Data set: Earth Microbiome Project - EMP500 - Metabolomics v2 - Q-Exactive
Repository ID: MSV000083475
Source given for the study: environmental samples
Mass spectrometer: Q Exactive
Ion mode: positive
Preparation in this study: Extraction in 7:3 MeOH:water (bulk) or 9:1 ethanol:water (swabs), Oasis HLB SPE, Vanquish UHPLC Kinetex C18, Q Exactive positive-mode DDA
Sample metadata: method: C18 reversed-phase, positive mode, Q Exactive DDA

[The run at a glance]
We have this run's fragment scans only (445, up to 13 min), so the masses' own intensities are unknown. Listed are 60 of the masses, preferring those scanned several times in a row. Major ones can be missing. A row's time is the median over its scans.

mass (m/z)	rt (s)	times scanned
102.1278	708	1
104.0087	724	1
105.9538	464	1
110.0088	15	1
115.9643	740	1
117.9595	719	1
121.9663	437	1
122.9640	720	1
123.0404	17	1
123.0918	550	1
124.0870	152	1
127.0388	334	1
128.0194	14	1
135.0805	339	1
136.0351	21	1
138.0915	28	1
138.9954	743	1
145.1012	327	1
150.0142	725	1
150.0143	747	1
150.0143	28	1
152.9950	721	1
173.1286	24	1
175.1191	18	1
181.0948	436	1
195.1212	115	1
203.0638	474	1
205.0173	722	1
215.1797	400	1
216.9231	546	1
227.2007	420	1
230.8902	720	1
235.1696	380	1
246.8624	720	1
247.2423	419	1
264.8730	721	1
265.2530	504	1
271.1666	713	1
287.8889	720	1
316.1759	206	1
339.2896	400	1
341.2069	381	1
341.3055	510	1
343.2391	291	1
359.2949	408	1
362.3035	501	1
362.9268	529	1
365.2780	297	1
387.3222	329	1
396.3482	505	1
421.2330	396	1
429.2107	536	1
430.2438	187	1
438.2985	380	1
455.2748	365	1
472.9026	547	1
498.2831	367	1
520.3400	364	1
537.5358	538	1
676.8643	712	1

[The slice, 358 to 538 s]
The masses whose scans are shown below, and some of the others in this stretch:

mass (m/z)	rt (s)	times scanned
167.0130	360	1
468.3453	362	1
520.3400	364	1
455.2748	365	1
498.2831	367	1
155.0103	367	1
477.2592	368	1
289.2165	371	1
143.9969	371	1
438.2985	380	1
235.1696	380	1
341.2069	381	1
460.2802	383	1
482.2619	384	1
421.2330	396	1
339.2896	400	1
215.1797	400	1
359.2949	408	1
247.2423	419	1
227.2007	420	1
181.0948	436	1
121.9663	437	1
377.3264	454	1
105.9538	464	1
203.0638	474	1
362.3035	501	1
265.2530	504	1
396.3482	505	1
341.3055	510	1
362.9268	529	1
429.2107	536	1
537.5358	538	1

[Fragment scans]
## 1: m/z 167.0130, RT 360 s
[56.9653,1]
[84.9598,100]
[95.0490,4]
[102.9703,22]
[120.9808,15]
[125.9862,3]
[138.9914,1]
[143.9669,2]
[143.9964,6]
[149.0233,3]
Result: Reads as inorganic or metal-containing ion. Estimated probability 0.80.

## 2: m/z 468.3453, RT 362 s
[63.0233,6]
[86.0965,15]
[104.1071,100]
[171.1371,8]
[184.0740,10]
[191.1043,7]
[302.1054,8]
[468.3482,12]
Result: Composition C23H51NO6P+; not identified further. Possibly formed in the source. Estimated probability 0.99.
Peak assignments:
63.0233 C5H3+
86.0965 C5H12N+
104.1071 C5H14NO+
171.1371 C10H19O2+
184.0740 C5H15NO4P+
468.3482 C23H51NO6P+ precursor

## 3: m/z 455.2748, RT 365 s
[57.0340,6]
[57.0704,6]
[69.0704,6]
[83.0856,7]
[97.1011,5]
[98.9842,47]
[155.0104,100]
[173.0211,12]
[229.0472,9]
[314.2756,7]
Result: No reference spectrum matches. No confident formula. Small ions: 97.1011 C7H13+, 83.0856 C6H11+, 57.0704 C4H9+, 57.0340 C3H5O+.

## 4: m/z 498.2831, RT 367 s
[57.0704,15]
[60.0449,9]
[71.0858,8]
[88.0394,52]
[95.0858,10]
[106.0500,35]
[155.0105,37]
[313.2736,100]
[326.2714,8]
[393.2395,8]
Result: A weak lead: LPS 16:0, C22H44NO9P, [M+H]+. Estimated probability 0.60.
Peak assignments:
57.0704 C4H9+
60.0449 C2H6NO+
71.0858 C5H11+
88.0394 C3H6NO2+
95.0858 C7H11+
106.0500 C3H8NO3+
155.0105 C3H8O5P+
313.2736 C19H37O3+
393.2395 C19H38O6P+

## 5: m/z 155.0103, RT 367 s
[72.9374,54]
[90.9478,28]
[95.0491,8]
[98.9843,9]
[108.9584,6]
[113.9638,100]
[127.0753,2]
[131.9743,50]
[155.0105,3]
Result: Ion formula probably C3H8O5P+. This scan alone may not settle the call. Some main peaks are unassigned, so the spectrum may be mixed.

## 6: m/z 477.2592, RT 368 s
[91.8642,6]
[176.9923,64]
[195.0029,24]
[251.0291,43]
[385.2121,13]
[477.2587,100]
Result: A weak lead: LPG O-15:1, C21H43O8P, [M+Na]+. Estimated probability 0.60.
Peak assignments:
176.9923 C3H7NaO5P+
195.0029 C3H9NaO6P+
251.0291 C6H13NaO7P+
385.2121 C18H35NaO5P+ (loss of C3H8O3)
477.2587 C21H43NaO8P+ precursor

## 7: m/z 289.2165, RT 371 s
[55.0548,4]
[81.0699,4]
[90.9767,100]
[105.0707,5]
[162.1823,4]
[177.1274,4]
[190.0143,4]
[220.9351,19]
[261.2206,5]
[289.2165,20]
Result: Composition C19H29O2+; not identified further. This scan alone may not settle the call. Some main peaks are unassigned, so the spectrum may be mixed.

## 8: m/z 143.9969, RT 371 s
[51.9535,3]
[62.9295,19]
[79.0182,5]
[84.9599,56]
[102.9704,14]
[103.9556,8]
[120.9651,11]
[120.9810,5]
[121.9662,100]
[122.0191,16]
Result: Reads as inorganic or metal-containing ion. Estimated probability 0.80.

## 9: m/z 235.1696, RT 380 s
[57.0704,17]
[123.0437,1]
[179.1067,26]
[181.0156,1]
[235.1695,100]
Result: [M+H]+ of C15H22O2, probably 3,5-Ditert-butyl-4-hydroxybenzaldehyde, CC(C)(C)c1cc(C=O)cc(C(C)(C)C)c1O. Estimated probability 0.88.
Peak assignments:
57.0704 C4H9+ (*C(C)(C)C)
123.0437 C7H7O2+
179.1067 C11H15O2+ (*c1cc(C=O)cc(C(C)(C)C)c1O)
235.1695 C15H23O2+ precursor
Ranked candidates for C15H22O2 [M+H]+:
3,5-Ditert-butyl-4-hydroxybenzaldehyde, CC(C)(C)c1cc(C=O)cc(C(C)(C)C)c1O, p=0.88
3,5-Di-tert-butylsalicylaldehyde, CC(C)(C)c1cc(C=O)c(O)c(C(C)(C)C)c1, p=0.06
other, p=0.06

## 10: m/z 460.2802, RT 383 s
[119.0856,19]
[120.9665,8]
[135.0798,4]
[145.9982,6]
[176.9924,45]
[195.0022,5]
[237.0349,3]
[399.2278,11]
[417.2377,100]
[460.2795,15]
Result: A weak lead: LPE O-16:1, C21H44NO6P, [M+Na]+. Estimated probability 0.53.
Peak assignments:
119.0856 C9H11+
145.9982 C2H6NNaO3P+
176.9924 C3H7NaO5P+
195.0022 C3H9NaO6P+
399.2278 C19H37NaO5P+ (loss of C2H7NO)
417.2377 C19H39NaO6P+ (loss of C2H5N)
460.2795 C21H44NNaO6P+ precursor

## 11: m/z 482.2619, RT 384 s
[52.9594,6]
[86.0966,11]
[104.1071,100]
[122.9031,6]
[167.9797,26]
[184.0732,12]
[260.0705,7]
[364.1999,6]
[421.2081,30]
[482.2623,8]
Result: Elutes with scan 10, and together they fit one molecule, C21H44NO6P, as [M+Na]+ there and [M+2Na-H]+ here. From this scan alone: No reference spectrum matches. No confident formula. Small ions: 104.1071 C5H14NO+, 86.0966 C5H12N+. Possible markers: 104.1071 (choline).

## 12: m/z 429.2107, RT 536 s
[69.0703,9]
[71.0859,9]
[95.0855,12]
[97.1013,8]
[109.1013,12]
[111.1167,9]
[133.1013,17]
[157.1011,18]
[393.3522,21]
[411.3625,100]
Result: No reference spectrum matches. No confident formula. Small ions: 157.1011 C12H13+, 133.1013 C10H13+, 111.1167 C8H15+, 109.1013 C8H13+, 97.1013 C7H13+, 95.0855 C7H11+, 71.0859 C5H11+, 69.0703 C5H9+.

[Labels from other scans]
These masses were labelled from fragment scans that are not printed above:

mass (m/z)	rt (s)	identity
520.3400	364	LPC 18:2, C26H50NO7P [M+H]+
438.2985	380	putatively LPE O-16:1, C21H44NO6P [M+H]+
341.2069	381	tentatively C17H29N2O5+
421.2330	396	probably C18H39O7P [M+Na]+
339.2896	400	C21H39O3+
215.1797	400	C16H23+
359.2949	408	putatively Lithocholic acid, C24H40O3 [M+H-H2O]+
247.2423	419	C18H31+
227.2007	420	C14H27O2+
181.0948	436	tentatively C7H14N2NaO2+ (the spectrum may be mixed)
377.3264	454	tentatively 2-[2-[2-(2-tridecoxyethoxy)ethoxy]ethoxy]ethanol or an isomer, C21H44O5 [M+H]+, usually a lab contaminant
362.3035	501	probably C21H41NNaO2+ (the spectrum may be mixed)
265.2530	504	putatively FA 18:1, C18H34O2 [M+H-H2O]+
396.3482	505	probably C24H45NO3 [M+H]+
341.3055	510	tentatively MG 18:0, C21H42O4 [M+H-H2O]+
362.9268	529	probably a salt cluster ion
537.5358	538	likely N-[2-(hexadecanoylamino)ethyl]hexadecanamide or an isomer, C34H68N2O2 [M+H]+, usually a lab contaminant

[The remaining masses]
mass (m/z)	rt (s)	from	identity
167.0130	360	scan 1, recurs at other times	probably an inorganic or metal-containing ion (perhaps background, or a peak's tail)
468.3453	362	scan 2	C23H51NO6P+
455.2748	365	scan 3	unlabelled
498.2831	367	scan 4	tentatively LPS 16:0, C22H44NO9P [M+H]+
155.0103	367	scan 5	tentatively C3H8O5P+ (the spectrum may be mixed)
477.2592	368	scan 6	tentatively LPG O-15:1, C21H43O8P [M+Na]+
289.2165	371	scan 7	probably C19H29O2+ (the spectrum may be mixed)
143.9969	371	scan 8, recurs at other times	probably an inorganic or metal-containing ion (perhaps background, or a peak's tail)
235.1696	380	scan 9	likely 3,5-Ditert-butyl-4-hydroxybenzaldehyde, C15H22O2 [M+H]+, usually a lab contaminant
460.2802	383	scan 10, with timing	probably [M+Na]+ of the molecule that gives 438.2985 (putatively LPE O-16:1)
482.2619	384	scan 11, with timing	probably [M+2Na-H]+ of the molecule that gives 438.2985 (putatively LPE O-16:1)
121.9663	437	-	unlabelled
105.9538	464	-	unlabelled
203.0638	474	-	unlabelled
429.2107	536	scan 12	unlabelled

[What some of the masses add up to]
- At 380 s, 3 masses probably come from one molecule, putatively LPE O-16:1 (C21H44NO6P): 438.2985 [M+H]+, 460.2802 [M+Na]+ and 482.2619 [M+2Na-H]+.